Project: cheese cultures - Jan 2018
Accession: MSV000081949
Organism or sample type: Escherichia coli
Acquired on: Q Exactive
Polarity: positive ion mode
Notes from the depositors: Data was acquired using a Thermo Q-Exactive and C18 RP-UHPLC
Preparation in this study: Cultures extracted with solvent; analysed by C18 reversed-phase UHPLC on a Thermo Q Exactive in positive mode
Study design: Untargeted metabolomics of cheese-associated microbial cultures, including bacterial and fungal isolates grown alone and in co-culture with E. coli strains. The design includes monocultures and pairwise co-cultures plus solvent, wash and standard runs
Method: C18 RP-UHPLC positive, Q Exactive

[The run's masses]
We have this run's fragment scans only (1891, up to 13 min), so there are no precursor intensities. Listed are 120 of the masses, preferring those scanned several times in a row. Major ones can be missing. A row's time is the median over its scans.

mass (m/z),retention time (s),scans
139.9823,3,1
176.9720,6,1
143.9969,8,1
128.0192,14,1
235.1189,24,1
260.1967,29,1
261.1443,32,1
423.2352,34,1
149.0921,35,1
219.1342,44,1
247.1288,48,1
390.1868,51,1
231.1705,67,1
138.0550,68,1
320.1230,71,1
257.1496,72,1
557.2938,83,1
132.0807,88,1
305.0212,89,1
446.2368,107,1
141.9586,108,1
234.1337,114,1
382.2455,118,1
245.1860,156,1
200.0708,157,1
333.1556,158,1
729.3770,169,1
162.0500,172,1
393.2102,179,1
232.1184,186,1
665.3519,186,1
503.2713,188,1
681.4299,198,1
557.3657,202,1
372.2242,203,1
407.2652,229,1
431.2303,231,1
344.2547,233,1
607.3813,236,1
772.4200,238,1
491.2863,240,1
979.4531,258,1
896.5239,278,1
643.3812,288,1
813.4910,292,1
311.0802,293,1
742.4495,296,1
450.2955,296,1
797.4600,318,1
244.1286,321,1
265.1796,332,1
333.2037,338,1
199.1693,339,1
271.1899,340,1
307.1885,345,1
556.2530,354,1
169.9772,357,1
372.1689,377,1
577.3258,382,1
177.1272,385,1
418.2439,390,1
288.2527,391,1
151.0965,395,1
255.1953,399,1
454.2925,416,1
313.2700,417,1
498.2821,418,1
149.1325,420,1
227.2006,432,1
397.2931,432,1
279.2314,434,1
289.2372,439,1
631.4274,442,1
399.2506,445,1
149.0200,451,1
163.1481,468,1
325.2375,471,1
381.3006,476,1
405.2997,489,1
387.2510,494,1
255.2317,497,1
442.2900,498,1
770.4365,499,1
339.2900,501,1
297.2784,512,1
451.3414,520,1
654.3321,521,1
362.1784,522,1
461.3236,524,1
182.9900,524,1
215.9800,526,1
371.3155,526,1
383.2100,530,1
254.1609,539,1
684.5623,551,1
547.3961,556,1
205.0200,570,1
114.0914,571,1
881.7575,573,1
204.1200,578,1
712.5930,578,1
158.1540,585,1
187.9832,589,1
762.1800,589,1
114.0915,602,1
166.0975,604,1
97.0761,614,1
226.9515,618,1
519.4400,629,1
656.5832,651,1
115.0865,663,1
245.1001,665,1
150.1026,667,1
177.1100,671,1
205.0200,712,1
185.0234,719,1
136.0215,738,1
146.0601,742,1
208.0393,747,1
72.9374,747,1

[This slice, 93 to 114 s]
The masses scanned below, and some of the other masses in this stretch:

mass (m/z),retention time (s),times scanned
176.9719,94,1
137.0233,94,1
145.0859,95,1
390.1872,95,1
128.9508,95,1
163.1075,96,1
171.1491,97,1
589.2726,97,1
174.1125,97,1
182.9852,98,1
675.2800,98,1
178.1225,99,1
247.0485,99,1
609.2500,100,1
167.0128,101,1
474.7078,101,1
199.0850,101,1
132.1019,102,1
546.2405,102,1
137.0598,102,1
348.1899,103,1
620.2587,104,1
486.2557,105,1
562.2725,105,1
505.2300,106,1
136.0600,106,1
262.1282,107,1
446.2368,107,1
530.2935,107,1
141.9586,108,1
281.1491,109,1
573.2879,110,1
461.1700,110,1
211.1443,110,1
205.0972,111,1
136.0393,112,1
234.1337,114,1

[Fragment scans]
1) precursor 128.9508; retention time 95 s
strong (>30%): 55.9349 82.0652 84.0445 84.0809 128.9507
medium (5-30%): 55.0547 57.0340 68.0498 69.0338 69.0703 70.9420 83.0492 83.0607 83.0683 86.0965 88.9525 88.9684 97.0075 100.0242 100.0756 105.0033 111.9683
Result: Reads as iron adduct ion (FeC2H3NO2+). A better scan would help confirm this.

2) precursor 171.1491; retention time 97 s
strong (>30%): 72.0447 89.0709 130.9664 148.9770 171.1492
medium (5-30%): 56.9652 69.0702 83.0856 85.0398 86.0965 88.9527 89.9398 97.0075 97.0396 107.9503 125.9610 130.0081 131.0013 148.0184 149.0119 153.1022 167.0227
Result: Best ion formula, uncertain: C9H19N2O+. Some main peaks are unassigned, so the spectrum may be mixed.

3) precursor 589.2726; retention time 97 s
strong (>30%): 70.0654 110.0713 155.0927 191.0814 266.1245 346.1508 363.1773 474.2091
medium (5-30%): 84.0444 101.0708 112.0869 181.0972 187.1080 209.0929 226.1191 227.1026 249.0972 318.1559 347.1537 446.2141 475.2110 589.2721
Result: Ion C26H37N8O8+, likely [M+H]+ of C26H36N8O8; structure open.
Peaks:
70.0654 C4H8N+
84.0444 C4H6NO+
101.0708 C4H9N2O+
110.0713 C5H8N3+
112.0869 C5H10N3+
155.0927 C6H11N4O+
181.0972 C9H13N2O2+
187.1080 C8H15N2O3+
191.0814 C10H11N2O2+
209.0929 C10H13N2O3+
226.1191 C10H16N3O3+
227.1026 C10H15N2O4+
446.2141 C20H28N7O5+
474.2091 C21H28N7O6+
589.2721 C26H37N8O8+ precursor
Structure candidates for C26H36N8O8 [M+H]+, most likely first:
0.14 NC(=O)CCC(NC(=O)C(Cc1cnc[nH]1)NC(=O)C1CCCN1C(=O)C1CCC(=O)N1)C(=O)N1CCCC1C(=O)O (in silico)
0.86 none of these

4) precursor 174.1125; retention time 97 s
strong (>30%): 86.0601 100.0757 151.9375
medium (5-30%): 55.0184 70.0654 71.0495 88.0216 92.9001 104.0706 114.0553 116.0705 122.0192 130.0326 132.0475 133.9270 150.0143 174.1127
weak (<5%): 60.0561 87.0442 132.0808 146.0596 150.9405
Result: Ion C8H16NO3+, likely [M+H]+ of C8H15NO3; structure open.
Peaks:
55.0184 C3H3O+
70.0654 C4H8N+
71.0495 C4H7O+
86.0601 C4H8NO+
100.0757 C5H10NO+
104.0706 C4H10NO2+
114.0553 C5H8NO2+
116.0705 C5H10NO2+
174.1127 C8H16NO3+ precursor

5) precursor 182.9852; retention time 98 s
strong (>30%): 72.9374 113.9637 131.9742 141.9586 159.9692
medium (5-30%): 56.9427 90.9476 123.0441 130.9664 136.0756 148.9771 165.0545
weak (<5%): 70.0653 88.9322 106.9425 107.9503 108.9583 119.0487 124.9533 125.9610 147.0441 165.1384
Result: Likely inorganic or metal-containing ion.

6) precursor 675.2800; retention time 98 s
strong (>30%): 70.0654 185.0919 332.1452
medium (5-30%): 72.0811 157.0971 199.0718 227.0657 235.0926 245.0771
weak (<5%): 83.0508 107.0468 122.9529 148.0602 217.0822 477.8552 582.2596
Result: Ion C27H43N6O14+, likely [M+H]+ of C27H42N6O14; structure open.
Peaks:
70.0654 C4H8N+
72.0811 C4H10N+
148.0602 C5H10NO4+
157.0971 C7H13N2O2+
185.0919 C8H13N2O3+
227.0657 C9H11N2O5+
235.0926 C8H15N2O6+
332.1452 C13H22N3O7+
Structure candidates for C27H42N6O14 [M+H]+, most likely first:
0.10 CC(C)C(NC(=O)C(CC(=O)O)NC(=O)C(N)CCC(=O)O)C(=O)N1CCCC1C(=O)NC(CO)C(=O)NC(CCC(=O)O)C(=O)O (in silico)
0.90 none of these

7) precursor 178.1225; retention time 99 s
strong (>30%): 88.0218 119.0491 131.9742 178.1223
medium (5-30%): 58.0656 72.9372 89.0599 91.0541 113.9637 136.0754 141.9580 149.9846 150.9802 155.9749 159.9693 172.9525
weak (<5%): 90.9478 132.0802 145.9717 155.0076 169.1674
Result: Composition C11H16NO+; not identified further.

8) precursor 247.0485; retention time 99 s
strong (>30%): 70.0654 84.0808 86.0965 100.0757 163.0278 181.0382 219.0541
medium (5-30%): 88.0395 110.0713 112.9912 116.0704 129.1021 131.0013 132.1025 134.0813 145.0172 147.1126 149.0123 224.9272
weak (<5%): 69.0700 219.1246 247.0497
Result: Likely metal adduct ion.

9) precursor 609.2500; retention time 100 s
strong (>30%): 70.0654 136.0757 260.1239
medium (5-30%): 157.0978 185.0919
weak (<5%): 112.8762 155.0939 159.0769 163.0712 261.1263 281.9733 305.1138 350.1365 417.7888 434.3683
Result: Composition C26H37N6O11+; not identified further. Class: Polypeptides.
Peaks:
70.0654 C4H8N+
136.0757 C8H10NO+
157.0978 C7H13N2O2+
163.0712 C5H11N2O4+
185.0919 C8H13N2O3+
260.1239 C10H18N3O5+

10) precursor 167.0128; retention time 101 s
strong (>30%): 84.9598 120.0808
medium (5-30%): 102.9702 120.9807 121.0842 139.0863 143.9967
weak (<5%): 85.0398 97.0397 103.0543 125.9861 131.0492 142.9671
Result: Reads as calcium adduct ion (CaC5H7N2O2+).

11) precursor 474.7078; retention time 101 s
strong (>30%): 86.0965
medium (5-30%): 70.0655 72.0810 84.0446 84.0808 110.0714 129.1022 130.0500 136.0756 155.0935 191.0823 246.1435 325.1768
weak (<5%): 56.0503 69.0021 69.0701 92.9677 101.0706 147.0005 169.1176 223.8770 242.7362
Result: Small ions: 136.0756 C8H10NO+, 130.0500 C5H8NO3+, 129.1022 C6H13N2O+, 110.0714 C5H8N3+, 86.0965 C5H12N+, 84.0808 C5H10N+, 84.0446 C4H6NO+, 72.0810 C4H10N+, 70.0655 C4H8N+.

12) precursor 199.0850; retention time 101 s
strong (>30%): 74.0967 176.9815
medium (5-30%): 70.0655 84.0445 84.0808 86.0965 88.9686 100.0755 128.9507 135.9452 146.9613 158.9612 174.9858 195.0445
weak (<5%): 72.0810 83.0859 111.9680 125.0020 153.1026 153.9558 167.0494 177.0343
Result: Small ions: 86.0965 C5H12N+, 84.0808 C5H10N+, 84.0445 C4H6NO+, 74.0967 C4H12N+, 70.0655 C4H8N+.

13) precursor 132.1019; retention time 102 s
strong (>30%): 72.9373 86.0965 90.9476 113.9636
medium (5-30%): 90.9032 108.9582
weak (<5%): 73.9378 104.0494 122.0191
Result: Ion C6H14NO2+, likely [M+H]+ of C6H13NO2; structure open. Some main peaks are unassigned, so the spectrum may be mixed.

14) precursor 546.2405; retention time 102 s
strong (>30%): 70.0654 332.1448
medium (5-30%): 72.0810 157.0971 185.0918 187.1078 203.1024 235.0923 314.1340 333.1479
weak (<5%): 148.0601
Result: Candidate ion formulas, none certain: C22H36N5O11+, score 0.22. Small ions: 157.0971 C7H13N2O2+, 72.0810 C4H10N+, 70.0654 C4H8N+.

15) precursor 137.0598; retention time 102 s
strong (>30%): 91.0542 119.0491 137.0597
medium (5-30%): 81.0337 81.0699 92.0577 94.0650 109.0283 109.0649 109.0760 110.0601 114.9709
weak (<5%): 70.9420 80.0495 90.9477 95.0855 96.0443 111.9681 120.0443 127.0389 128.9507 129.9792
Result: [M+H]+ of C8H8O2; best candidate, uncertain: Phenylacetic acid, O=C(O)Cc1ccccc1.
Peaks:
81.0337 C5H5O+
81.0699 C6H9+
91.0542 C7H7+
109.0283 C6H5O2+
109.0649 C7H9O+
119.0491 C8H7O+
137.0597 C8H9O2+ precursor
Structure candidates for C8H8O2 [M+H]+, most likely first:
0.66 Phenylacetic acid, O=C(O)Cc1ccccc1
0.05 2'-Hydroxyacetophenone, CC(=O)c1ccccc1O
0.04 3,4-Dihydroxystyrene, C=Cc1ccc(O)c(O)c1
0.25 none of these

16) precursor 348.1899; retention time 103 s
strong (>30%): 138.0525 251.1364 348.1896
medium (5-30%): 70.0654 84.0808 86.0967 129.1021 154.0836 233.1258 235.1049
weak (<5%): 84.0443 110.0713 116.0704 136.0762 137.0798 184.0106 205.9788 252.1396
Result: Ion C16H27N3NaO4+, likely [M+Na]+ of C16H27N3O4; structure open.
Peaks:
70.0654 C4H8N+
84.0808 C5H10N+
86.0967 C5H12N+
110.0713 C5H8N3+
116.0704 C5H10NO2+
129.1021 C6H13N2O+
138.0525 C5H9NNaO2+
154.0836 C6H13NNaO2+
233.1258 C11H18N2NaO2+
235.1049 C10H16N2NaO3+
251.1364 C11H20N2NaO3+
348.1896 C16H27N3NaO4+ precursor
Structure candidates for C16H27N3O4 [M+Na]+, most likely first:
0.12 Ile-Pro-Pro, CCC(C)C(N)C(=O)N1CCCC1C(=O)N1CCCC1C(=O)O
0.04 Leu-Pro-Pro, CC(C)CC(N)C(=O)N1CCCC1C(=O)N1CCCC1C(=O)O
0.84 none of these

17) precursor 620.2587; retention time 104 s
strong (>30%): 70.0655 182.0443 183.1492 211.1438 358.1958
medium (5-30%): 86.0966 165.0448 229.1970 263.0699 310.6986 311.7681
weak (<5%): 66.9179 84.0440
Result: Small ions: 86.0966 C5H12N+, 70.0655 C4H8N+.

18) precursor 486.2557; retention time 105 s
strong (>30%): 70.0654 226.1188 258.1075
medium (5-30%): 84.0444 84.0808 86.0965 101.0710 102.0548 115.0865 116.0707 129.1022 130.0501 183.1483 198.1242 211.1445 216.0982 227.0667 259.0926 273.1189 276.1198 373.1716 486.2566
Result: Ion C21H36N5O8+, likely [M+H]+ of C21H35N5O8; structure open. Class: Polypeptides.
Peaks:
70.0654 C4H8N+
84.0444 C4H6NO+
84.0808 C5H10N+
86.0965 C5H12N+
101.0710 C4H9N2O+
102.0548 C4H8NO2+
115.0865 C5H11N2O+
116.0707 C5H10NO2+
129.1022 C6H13N2O+
130.0501 C5H8NO3+
183.1483 C10H19N2O+
198.1242 C9H16N3O2+
211.1445 C11H19N2O2+
216.0982 C8H14N3O4+
226.1188 C10H16N3O3+
227.0667 C9H11N2O5+
258.1075 C10H16N3O5+
259.0926 C10H15N2O6+
273.1189 C10H17N4O5+
276.1198 C10H18N3O6+
373.1716 C15H25N4O7+
486.2566 C21H36N5O8+ precursor
Structure candidates for C21H35N5O8 [M+H]+, most likely first:
0.07 CCC(C)C(N)C(=O)N1CCCC1C(=O)NC(CCC(N)=O)C(=O)NC(CCC(=O)O)C(=O)O (in silico)
0.03 CC(C)CC(N)C(=O)N1CCCC1C(=O)NC(CCC(N)=O)C(=O)NC(CCC(=O)O)C(=O)O (in silico)
0.90 none of these

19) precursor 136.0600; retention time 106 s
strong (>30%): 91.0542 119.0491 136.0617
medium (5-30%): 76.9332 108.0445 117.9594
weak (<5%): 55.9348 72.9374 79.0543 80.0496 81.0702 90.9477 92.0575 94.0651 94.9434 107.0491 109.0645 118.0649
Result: Unassigned.

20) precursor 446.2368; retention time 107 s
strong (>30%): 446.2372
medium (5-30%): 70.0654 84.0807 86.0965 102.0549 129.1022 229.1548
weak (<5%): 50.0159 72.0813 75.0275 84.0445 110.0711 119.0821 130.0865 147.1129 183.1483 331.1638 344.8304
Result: Small ions: 147.1129 C6H15N2O2+, 130.0865 C6H12NO2+, 129.1022 C6H13N2O+, 110.0711 C5H8N3+, 102.0549 C4H8NO2+, 86.0965 C5H12N+, 84.0807 C5H10N+, 84.0445 C4H6NO+, 72.0813 C4H10N+, 70.0654 C4H8N+.

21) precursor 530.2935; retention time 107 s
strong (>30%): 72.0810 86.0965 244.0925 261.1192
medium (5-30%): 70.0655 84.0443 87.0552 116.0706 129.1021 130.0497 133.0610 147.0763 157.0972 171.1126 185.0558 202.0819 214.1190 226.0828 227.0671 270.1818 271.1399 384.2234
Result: Tentatively CCC(C)C(N)C(=O)NCC(=O)NC(C(=O)NC(CC(N)=O)C(=O)NC(CCC(N)=O)C(=O)O)C(C)C or a related isomer (C22H39N7O8, [M+H]+). Class: Polypeptides.
Peaks:
70.0655 C4H8N+
72.0810 C4H10N+
84.0443 C4H6NO+
86.0965 C5H12N+
87.0552 C3H7N2O+
116.0706 C5H10NO2+
129.1021 C6H13N2O+
130.0497 C5H8NO3+
133.0610 C4H9N2O3+
147.0763 C5H11N2O3+
157.0972 C7H13N2O2+
171.1126 C8H15N2O2+
185.0558 C7H9N2O4+
202.0819 C7H12N3O4+
214.1190 C9H16N3O3+
244.0925 C9H14N3O5+
261.1192 C9H17N4O5+
270.1818 C13H24N3O3+
384.2234 C17H30N5O5+
Structure candidates for C22H39N7O8 [M+H]+, most likely first:
0.31 CCC(C)C(N)C(=O)NCC(=O)NC(C(=O)NC(CC(N)=O)C(=O)NC(CCC(N)=O)C(=O)O)C(C)C
0.69 none of these

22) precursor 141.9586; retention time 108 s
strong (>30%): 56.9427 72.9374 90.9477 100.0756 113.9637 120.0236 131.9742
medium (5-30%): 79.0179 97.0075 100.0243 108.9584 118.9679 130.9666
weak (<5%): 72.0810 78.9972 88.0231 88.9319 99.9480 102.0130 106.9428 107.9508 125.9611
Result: Likely inorganic or metal-containing ion.

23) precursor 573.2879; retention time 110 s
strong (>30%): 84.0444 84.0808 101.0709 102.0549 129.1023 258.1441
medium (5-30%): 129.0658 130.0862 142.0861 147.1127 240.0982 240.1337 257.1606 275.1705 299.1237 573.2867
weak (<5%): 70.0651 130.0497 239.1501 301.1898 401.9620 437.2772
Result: Candidate ion formulas, none certain: C24H41N6O10+, score 0.19. Small ions: 147.1127 C6H15N2O2+, 142.0861 C7H12NO2+, 130.0862 C6H12NO2+, 129.1023 C6H13N2O+, 129.0658 C5H9N2O2+, 102.0549 C4H8NO2+, 101.0709 C4H9N2O+, 84.0808 C5H10N+, 84.0444 C4H6NO+.

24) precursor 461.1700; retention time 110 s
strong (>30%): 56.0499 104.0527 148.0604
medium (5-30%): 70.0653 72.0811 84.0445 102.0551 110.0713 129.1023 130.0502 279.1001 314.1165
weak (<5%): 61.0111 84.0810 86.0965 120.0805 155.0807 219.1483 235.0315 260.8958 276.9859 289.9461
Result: Candidate ion formulas, none certain: C18H29N4O8S+, score 0.11. Small ions: 130.0502 C5H8NO3+, 129.1023 C6H13N2O+, 110.0713 C5H8N3+, 102.0551 C4H8NO2+, 84.0445 C4H6NO+, 72.0811 C4H10N+, 70.0653 C4H8N+, 56.0499 C3H6N+.

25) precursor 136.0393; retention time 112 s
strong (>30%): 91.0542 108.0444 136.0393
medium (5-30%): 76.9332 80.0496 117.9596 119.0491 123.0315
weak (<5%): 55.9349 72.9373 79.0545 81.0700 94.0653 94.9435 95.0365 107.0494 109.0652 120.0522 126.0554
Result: [M+H-H2O]+ of C7H7NO3; probably 5-Aminosalicylic acid, Nc1ccc(O)c(C(=O)O)c1 or a near isomer. Class: Benzene and substituted derivatives.
Peaks:
80.0496 C5H6N+
108.0444 C6H6NO+
123.0315 C6H5NO2+•
136.0393 C7H6NO2+ precursor
Structure candidates for C7H7NO3 [M+H-H2O]+, most likely first:
0.24 5-Aminosalicylic acid, Nc1ccc(O)c(C(=O)O)c1
0.76 none of these

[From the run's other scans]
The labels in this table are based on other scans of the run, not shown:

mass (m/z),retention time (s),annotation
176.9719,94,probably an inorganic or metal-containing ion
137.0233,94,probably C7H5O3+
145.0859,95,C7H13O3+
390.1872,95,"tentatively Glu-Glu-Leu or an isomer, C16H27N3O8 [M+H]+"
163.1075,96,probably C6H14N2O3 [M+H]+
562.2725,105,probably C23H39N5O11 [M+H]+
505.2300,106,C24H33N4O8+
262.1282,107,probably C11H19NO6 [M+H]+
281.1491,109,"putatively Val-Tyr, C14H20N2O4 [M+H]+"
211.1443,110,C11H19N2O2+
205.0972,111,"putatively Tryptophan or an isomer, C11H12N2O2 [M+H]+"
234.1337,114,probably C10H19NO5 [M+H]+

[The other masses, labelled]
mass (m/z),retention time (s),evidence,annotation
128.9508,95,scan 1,probably an iron adduct ion
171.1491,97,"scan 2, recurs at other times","tentatively C9H19N2O+ (the spectrum may be mixed) (perhaps background, or a peak's tail)"
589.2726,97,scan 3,probably C26H36N8O8 [M+H]+
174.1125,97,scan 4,probably C8H15NO3 [M+H]+
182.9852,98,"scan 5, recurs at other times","probably an inorganic or metal-containing ion (perhaps background, or a peak's tail)"
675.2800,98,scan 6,probably C27H42N6O14 [M+H]+
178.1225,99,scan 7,probably C11H16NO+
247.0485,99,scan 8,probably a metal adduct ion
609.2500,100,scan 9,C26H37N6O11+
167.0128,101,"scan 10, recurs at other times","probably a calcium adduct ion (perhaps background, or a peak's tail)"
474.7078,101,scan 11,unlabelled
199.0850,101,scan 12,unlabelled
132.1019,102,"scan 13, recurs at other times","probably C6H13NO2 [M+H]+ (the spectrum may be mixed) (perhaps background, or a peak's tail)"
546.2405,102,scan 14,unlabelled
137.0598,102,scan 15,"tentatively Phenylacetic acid, C8H8O2 [M+H]+"
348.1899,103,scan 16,probably C16H27N3O4 [M+Na]+
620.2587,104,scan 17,unlabelled
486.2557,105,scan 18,probably C21H35N5O8 [M+H]+
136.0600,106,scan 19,unlabelled
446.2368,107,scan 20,unlabelled
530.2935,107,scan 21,"tentatively CCC(C)C(N)C(=O)NCC(=O)NC(C(=O)NC(CC(N)=O)C(=O)NC(CCC(N)=O)C(=O)O)C(C)C or an isomer, C22H39N7O8 [M+H]+"
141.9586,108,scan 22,probably an inorganic or metal-containing ion
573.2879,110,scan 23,unlabelled
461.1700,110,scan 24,unlabelled
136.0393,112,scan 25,"likely 5-Aminosalicylic acid or an isomer, C7H7NO3 [M+H-H2O]+"